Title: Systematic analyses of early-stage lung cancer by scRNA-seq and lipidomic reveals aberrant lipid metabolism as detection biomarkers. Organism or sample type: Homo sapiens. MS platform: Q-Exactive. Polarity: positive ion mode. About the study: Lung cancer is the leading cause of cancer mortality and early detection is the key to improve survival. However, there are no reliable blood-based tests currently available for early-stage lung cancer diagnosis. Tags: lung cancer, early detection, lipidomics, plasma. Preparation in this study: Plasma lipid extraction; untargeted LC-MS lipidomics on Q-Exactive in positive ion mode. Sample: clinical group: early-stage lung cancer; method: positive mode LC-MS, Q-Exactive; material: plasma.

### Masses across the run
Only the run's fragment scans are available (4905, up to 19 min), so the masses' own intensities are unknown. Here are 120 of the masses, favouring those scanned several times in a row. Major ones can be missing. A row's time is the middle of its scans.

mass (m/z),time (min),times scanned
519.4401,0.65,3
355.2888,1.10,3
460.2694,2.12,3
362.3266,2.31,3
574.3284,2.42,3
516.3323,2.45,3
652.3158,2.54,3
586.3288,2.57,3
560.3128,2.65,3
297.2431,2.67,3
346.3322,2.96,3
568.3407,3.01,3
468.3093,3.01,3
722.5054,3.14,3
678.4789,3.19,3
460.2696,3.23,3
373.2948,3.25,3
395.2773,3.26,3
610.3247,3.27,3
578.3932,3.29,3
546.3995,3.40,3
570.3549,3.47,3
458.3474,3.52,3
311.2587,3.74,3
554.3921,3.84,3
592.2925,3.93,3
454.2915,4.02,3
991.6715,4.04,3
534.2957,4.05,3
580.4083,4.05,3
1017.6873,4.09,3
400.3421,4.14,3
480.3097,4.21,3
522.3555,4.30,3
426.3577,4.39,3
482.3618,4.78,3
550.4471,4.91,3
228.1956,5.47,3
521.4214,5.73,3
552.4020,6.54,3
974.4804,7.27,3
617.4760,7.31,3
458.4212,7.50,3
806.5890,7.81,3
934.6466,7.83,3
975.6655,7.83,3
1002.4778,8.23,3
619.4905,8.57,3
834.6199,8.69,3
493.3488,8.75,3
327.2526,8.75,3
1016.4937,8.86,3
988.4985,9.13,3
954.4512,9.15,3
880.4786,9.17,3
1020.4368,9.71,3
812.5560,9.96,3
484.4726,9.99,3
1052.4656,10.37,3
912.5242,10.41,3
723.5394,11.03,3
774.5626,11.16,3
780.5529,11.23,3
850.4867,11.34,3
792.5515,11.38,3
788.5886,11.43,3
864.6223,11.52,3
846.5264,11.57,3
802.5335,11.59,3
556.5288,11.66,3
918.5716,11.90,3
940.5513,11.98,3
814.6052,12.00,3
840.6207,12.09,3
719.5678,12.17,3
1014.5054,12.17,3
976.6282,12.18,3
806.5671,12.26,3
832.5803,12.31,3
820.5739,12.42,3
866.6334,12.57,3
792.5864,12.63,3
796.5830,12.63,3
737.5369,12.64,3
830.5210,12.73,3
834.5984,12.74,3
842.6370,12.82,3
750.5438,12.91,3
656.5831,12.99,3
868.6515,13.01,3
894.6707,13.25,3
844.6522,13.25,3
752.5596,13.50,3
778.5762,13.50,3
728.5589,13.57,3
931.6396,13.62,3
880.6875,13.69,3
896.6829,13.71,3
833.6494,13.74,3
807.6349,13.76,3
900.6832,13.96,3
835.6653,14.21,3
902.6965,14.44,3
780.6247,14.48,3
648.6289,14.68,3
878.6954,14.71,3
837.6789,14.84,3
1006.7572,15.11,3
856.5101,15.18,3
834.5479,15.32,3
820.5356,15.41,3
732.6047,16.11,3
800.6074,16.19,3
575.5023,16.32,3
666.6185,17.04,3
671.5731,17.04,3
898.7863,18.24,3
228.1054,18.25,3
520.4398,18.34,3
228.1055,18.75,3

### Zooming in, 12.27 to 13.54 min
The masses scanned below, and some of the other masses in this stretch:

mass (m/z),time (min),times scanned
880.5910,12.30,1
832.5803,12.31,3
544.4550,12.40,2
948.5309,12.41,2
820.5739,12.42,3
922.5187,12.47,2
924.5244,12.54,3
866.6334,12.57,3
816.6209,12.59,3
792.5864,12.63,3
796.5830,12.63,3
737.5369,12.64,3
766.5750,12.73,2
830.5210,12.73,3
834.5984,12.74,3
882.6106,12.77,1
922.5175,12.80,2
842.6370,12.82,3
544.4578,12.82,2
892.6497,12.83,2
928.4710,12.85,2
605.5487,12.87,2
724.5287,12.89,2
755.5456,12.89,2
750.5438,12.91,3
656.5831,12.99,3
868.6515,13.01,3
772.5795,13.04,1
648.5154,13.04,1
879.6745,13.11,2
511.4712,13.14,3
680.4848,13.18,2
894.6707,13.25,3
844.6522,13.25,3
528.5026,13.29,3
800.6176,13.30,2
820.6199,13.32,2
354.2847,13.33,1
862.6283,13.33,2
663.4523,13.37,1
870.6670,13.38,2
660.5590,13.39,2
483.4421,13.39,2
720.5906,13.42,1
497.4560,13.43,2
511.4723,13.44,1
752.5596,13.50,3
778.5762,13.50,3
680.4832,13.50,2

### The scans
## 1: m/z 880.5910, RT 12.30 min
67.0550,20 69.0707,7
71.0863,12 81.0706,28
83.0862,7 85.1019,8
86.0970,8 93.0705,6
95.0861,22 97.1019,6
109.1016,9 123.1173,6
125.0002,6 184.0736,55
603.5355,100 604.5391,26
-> [M+NH4]+ of PI 36:2, C45H83O13P (rule-based lipid annotation).
Peak formulas, by exact mass:
- 67.0550: C5H7+
- 69.0707: C5H9+
- 71.0863: C5H11+
- 81.0706: C6H9+
- 83.0862: C6H11+
- 85.1019: C6H13+
- 93.0705: C7H9+
- 95.0861: C7H11+
- 97.1019: C7H13+
- 109.1016: C8H13+
- 123.1173: C9H15+
- 603.5355: C39H71O4+

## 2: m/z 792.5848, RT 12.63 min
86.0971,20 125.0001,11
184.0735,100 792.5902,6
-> [M+H]+ of PC O-38:6, C46H82NO7P. (p = 0.90).
Peak formulas, by exact mass:
- 86.0971: C5H12N+
- 125.0001: C2H6O4P+
- 792.5902: C46H83NO7P+ (precursor)

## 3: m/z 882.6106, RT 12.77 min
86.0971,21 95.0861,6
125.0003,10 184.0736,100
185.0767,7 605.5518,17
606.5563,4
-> Ion formula probably C45H89NO13P+. A better scan would help confirm this. (p = 0.53).
Peak formulas, by exact mass:
- 95.0861: C7H11+
- 125.0003: C2H6O4P+
- 605.5518: C39H73O4+

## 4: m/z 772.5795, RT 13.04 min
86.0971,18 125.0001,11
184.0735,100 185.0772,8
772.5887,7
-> Ion formula probably C43H83NO8P+.
Peak formulas, by exact mass:
- 86.0971: C5H12N+
- 125.0001: C2H6O4P+
- 772.5887: C43H83NO8P+ (precursor)

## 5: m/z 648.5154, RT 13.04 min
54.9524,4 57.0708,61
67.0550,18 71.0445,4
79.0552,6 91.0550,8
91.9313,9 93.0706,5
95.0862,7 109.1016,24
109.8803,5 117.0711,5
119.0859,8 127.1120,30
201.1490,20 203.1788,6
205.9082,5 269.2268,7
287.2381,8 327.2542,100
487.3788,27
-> Ion formula probably C39H70NO6+.
Peak formulas, by exact mass:
- 57.0708: C4H9+
- 67.0550: C5H7+
- 79.0552: C6H7+
- 91.0550: C7H7+
- 93.0706: C7H9+
- 95.0862: C7H11+
- 109.1016: C8H13+
- 117.0711: C9H9+
- 119.0859: C9H11+
- 127.1120: C8H15O+
- 201.1490: C11H21O3+
- 203.1788: C15H23+
- 269.2268: C20H29+
- 287.2381: C20H31O+
- 327.2542: C19H35O4+
- 487.3788: C31H51O4+

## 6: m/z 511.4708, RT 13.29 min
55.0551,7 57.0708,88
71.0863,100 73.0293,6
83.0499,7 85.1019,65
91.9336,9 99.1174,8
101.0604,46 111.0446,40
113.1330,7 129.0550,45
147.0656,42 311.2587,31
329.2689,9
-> The ion is C32H63O4+. (p = 0.99). Likely class: Fatty Acyls.
Peak formulas, by exact mass:
- 55.0551: C4H7+
- 57.0708: C4H9+
- 71.0863: C5H11+
- 73.0293: C3H5O2+
- 83.0499: C5H7O+
- 85.1019: C6H13+
- 99.1174: C7H15+
- 101.0604: C5H9O2+
- 111.0446: C6H7O2+
- 113.1330: C8H17+
- 129.0550: C6H9O3+
- 147.0656: C6H11O4+
- 311.2587: C19H35O3+
- 329.2689: C19H37O4+

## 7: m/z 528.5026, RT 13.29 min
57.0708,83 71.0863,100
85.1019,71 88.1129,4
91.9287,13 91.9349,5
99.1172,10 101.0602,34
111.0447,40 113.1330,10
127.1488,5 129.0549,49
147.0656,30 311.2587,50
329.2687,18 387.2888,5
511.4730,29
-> Ion C32H66NO4+, likely [M+NH4]+ of C32H62O4; structure open. (p = 0.99).
Peak formulas, by exact mass:
- 57.0708: C4H9+
- 71.0863: C5H11+
- 85.1019: C6H13+
- 99.1172: C7H15+
- 101.0602: C5H9O2+
- 111.0447: C6H7O2+
- 113.1330: C8H17+
- 127.1488: C9H19+
- 129.0549: C6H9O3+
- 147.0656: C6H11O4+
- 329.2687: C19H37O4+
- 511.4730: C32H63O4+
Chance of each structure for C32H62O4 [M+NH4]+:
- bis(11-methyldodecyl) hexanedioate, CC(C)CCCCCCCCCCOC(=O)CCCCC(=O)OCCCCCCCCCCC(C)C, p=23%
- ditridecyl hexanedioate, CCCCCCCCCCCCCOC(=O)CCCCC(=O)OCCCCCCCCCCCCC, p=6%
- bis(3-butylnonyl) hexanedioate, CCCCCCC(CCCC)CCOC(=O)CCCCC(=O)OCCC(CCCC)CCCCCC, p=5%
- something else, p=66%

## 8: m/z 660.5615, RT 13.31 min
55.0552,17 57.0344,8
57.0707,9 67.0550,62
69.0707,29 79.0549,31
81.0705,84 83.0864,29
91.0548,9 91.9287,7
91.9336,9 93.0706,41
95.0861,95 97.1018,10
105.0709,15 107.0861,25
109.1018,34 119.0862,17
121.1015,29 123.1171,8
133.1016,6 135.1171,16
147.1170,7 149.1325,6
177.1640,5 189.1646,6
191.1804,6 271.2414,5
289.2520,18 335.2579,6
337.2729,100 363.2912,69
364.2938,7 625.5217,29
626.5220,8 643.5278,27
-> Ion C41H74NO5+, likely [M+NH4]+ of C41H70O5; structure open. (p = 0.99). Likely class: Glycerolipids.
Peak formulas, by exact mass:
- 55.0552: C4H7+
- 57.0344: C3H5O+
- 57.0707: C4H9+
- 67.0550: C5H7+
- 69.0707: C5H9+
- 79.0549: C6H7+
- 81.0705: C6H9+
- 83.0864: C6H11+
- 91.0548: C7H7+
- 93.0706: C7H9+
- 95.0861: C7H11+
- 97.1018: C7H13+
- 105.0709: C8H9+
- 107.0861: C8H11+
- 109.1018: C8H13+
- 119.0862: C9H11+
- 121.1015: C9H13+
- 123.1171: C9H15+
- 133.1016: C10H13+
- 135.1171: C10H15+
- 147.1170: C11H15+
- 149.1325: C11H17+
- 177.1640: C13H21+
- 189.1646: C14H21+
- 191.1804: C14H23+
- 271.2414: C20H31+
- 289.2520: C20H33O+
- 335.2579: C21H35O3+
- 337.2729: C21H37O3+
- 363.2912: C23H39O3+
- 625.5217: C41H69O4+
- 626.5220: C40H68NO4+
- 643.5278: C41H71O5+

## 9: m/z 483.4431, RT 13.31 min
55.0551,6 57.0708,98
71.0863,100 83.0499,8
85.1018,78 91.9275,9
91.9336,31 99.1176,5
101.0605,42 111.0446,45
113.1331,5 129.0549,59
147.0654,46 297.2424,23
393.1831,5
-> Ion C30H59O4+, likely [M+H]+ of C30H58O4; structure open. (p = 0.98). Likely class: Fatty Acyls.
Peak formulas, by exact mass:
- 55.0551: C4H7+
- 57.0708: C4H9+
- 71.0863: C5H11+
- 83.0499: C5H7O+
- 85.1018: C6H13+
- 99.1176: C7H15+
- 101.0605: C5H9O2+
- 111.0446: C6H7O2+
- 113.1331: C8H17+
- 129.0549: C6H9O3+
- 147.0654: C6H11O4+
- 297.2424: C18H33O3+
Chance of each structure for C30H58O4 [M+H]+:
- bis(10-methylundecyl) hexanedioate, CC(C)CCCCCCCCCOC(=O)CCCCC(=O)OCCCCCCCCCC(C)C, p=24%
- didodecyl hexanedioate, CCCCCCCCCCCCOC(=O)CCCCC(=O)OCCCCCCCCCCCC, p=9%
- bis(2-ethyldecyl) hexanedioate, CCCCCCCCC(CC)COC(=O)CCCCC(=O)OCC(CC)CCCCCCCC, p=5%
- bis(2-butyloctyl) hexanedioate, CCCCCCC(CCCC)COC(=O)CCCCC(=O)OCC(CCCC)CCCCCC, p=4%
- something else, p=58%

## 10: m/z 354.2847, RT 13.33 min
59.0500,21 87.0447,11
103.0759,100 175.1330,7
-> Ion C17H40NO6+, likely [M+NH4]+ of C17H36O6; structure open. (p = 0.95).
Peak formulas, by exact mass:
- 59.0500: C3H7O+
- 87.0447: C4H7O2+
- 103.0759: C5H11O2+
- 175.1330: C9H19O3+
Chance of each structure for C17H36O6 [M+NH4]+:
- CCCCOCCOCCOCOCCOCCOCCCC, p=42%
- something else, p=58%

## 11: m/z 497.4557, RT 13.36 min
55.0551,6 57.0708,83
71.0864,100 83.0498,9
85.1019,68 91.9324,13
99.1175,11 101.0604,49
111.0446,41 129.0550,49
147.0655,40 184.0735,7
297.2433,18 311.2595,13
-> The ion is C31H61O4+. (p = 0.99). Likely class: Fatty Acyls.
Peak formulas, by exact mass:
- 55.0551: C4H7+
- 57.0708: C4H9+
- 71.0864: C5H11+
- 83.0498: C5H7O+
- 85.1019: C6H13+
- 99.1175: C7H15+
- 101.0604: C5H9O2+
- 111.0446: C6H7O2+
- 129.0550: C6H9O3+
- 147.0655: C6H11O4+
- 297.2433: C18H33O3+
- 311.2595: C19H35O3+

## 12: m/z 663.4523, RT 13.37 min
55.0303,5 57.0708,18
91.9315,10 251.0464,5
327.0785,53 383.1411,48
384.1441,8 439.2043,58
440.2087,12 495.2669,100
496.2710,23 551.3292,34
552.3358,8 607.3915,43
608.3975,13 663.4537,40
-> Tris(2,4-di-tert-butylphenyl)phosphate, C42H63O4P, [M+H]+, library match (level 2). SMILES C(C)(C)(C)c1ccc(OP(=O)(Oc2ccc(C(C)(C)C)cc2C(C)(C)C)Oc2ccc(C(C)(C)C)cc2C(C)(C)C)c(C(C)(C)C)c1.
Peak formulas, by exact mass:
- 327.0785: C18H16O4P+
- 383.1411: C22H24O4P+
- 439.2043: C26H32O4P+
- 495.2669: C30H40O4P+
- 551.3292: C34H48O4P+
- 607.3915: C38H56O4P+
- 663.4537: C42H64O4P+ (precursor)

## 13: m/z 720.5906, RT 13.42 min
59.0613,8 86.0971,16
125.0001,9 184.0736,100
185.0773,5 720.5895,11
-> Level 3: PC O-32:0 | C40H82NO7P | [M+H]+. Sum composition; the individual chains are not resolved.
Peak formulas, by exact mass:
- 86.0971: C5H12N+
- 125.0001: C2H6O4P+
- 720.5895: C40H83NO7P+ (precursor)

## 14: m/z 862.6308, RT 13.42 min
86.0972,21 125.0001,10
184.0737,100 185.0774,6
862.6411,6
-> Level 3: PC 42:6 | C50H88NO8P | [M+H]+. Only the total of carbons and double bonds is known.
Peak formulas, by exact mass:
- 86.0972: C5H12N+
- 125.0001: C2H6O4P+
- 862.6411: C50H89NO8P+ (precursor)

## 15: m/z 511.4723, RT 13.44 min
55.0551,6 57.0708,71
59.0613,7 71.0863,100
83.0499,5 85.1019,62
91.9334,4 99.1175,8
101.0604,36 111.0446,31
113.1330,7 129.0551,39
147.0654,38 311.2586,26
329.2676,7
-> The ion is C32H63O4+. (p = 0.99). Likely class: Fatty Acyls.
Peak formulas, by exact mass:
- 55.0551: C4H7+
- 57.0708: C4H9+
- 71.0863: C5H11+
- 83.0499: C5H7O+
- 85.1019: C6H13+
- 99.1175: C7H15+
- 101.0604: C5H9O2+
- 111.0446: C6H7O2+
- 113.1330: C8H17+
- 129.0551: C6H9O3+
- 147.0654: C6H11O4+
- 311.2586: C19H35O3+
- 329.2676: C19H37O4+

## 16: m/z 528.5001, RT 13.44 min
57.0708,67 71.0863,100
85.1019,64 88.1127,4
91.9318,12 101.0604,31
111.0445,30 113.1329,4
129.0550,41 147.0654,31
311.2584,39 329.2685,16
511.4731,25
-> Ion C32H66NO4+, likely [M+NH4]+ of C32H62O4; structure open. (p = 0.99). Likely class: Fatty Acyls.
Peak formulas, by exact mass:
- 57.0708: C4H9+
- 71.0863: C5H11+
- 85.1019: C6H13+
- 101.0604: C5H9O2+
- 111.0445: C6H7O2+
- 113.1329: C8H17+
- 129.0550: C6H9O3+
- 147.0654: C6H11O4+
- 329.2685: C19H37O4+
- 511.4731: C32H63O4+
Chance of each structure for C32H62O4 [M+NH4]+:
- bis(11-methyldodecyl) hexanedioate, CC(C)CCCCCCCCCCOC(=O)CCCCC(=O)OCCCCCCCCCCC(C)C, p=23%
- ditridecyl hexanedioate, CCCCCCCCCCCCCOC(=O)CCCCC(=O)OCCCCCCCCCCCCC, p=6%
- bis(3-butylnonyl) hexanedioate, CCCCCCC(CCCC)CCOC(=O)CCCCC(=O)OCCC(CCCC)CCCCCC, p=5%
- something else, p=66%

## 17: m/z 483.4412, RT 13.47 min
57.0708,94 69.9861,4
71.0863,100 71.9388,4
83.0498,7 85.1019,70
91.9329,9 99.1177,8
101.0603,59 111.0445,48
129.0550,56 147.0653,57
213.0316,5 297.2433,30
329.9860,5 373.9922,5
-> Ion C30H59O4+, likely [M+H]+ of C30H58O4; structure open. (p = 0.98). Likely class: Fatty Acyls.
Peak formulas, by exact mass:
- 57.0708: C4H9+
- 71.0863: C5H11+
- 83.0498: C5H7O+
- 85.1019: C6H13+
- 99.1177: C7H15+
- 101.0603: C5H9O2+
- 111.0445: C6H7O2+
- 129.0550: C6H9O3+
- 147.0653: C6H11O4+
- 297.2433: C18H33O3+
Chance of each structure for C30H58O4 [M+H]+:
- bis(10-methylundecyl) hexanedioate, CC(C)CCCCCCCCCOC(=O)CCCCC(=O)OCCCCCCCCCC(C)C, p=24%
- didodecyl hexanedioate, CCCCCCCCCCCCOC(=O)CCCCC(=O)OCCCCCCCCCCCC, p=9%
- bis(2-ethyldecyl) hexanedioate, CCCCCCCCC(CC)COC(=O)CCCCC(=O)OCC(CC)CCCCCCCC, p=5%
- bis(2-butyloctyl) hexanedioate, CCCCCCC(CCCC)COC(=O)CCCCC(=O)OCC(CCCC)CCCCCC, p=4%
- something else, p=58%

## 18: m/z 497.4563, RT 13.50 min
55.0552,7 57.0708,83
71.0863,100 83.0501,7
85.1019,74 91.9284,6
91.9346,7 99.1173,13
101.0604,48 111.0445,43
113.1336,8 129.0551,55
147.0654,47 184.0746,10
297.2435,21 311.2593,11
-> The ion is C31H61O4+. (p = 0.99).
Peak formulas, by exact mass:
- 55.0552: C4H7+
- 57.0708: C4H9+
- 71.0863: C5H11+
- 83.0501: C5H7O+
- 85.1019: C6H13+
- 99.1173: C7H15+
- 101.0604: C5H9O2+
- 111.0445: C6H7O2+
- 113.1336: C8H17+
- 129.0551: C6H9O3+
- 147.0654: C6H11O4+
- 297.2435: C18H33O3+
- 311.2593: C19H35O3+

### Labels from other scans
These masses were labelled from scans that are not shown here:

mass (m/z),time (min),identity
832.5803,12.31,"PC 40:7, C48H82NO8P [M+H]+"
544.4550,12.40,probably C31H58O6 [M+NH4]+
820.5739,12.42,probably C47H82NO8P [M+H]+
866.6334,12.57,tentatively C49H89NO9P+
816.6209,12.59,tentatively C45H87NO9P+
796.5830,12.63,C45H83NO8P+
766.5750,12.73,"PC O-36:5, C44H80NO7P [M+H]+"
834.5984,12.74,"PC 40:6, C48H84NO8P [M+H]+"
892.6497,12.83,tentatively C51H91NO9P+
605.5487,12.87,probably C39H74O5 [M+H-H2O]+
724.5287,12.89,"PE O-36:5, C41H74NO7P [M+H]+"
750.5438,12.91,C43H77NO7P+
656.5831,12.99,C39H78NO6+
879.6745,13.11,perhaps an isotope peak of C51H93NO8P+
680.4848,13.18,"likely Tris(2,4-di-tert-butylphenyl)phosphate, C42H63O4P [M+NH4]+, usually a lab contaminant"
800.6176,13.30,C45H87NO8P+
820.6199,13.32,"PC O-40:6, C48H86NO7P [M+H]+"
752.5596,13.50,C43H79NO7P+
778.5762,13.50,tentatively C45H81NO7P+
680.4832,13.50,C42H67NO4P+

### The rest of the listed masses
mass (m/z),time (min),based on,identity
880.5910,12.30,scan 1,"PI 36:2, C45H83O13P [M+NH4]+"
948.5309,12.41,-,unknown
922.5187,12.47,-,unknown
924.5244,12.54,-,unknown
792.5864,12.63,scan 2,"PC O-38:6, C46H82NO7P [M+H]+"
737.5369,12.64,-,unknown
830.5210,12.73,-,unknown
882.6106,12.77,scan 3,tentatively C45H89NO13P+
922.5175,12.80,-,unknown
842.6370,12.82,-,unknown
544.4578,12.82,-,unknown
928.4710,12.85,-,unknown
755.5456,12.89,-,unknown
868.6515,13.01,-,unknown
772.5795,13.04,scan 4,tentatively C43H83NO8P+
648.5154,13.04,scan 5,tentatively C39H70NO6+
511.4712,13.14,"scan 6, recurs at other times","C32H63O4+ (perhaps background, or a peak's tail)"
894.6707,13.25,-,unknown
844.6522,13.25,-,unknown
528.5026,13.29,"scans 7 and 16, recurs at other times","probably C32H62O4 [M+NH4]+ (perhaps background, or a peak's tail)"
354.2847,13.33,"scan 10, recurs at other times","probably C17H36O6 [M+NH4]+ (perhaps background, or a peak's tail)"
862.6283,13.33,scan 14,"PC 42:6, C50H88NO8P [M+H]+"
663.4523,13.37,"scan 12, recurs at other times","putatively Tris(2,4-di-tert-butylphenyl)phosphate, C42H63O4P [M+H]+, usually a lab contaminant (perhaps background, or a peak's tail)"
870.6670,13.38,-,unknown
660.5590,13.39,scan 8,probably C41H70O5 [M+NH4]+
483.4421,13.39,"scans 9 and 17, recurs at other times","probably C30H58O4 [M+H]+ (perhaps background, or a peak's tail)"
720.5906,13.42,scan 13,"PC O-32:0, C40H82NO7P [M+H]+"
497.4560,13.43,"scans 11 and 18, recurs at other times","C31H61O4+ (perhaps background, or a peak's tail)"
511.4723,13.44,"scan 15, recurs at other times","C32H63O4+ (perhaps background, or a peak's tail)"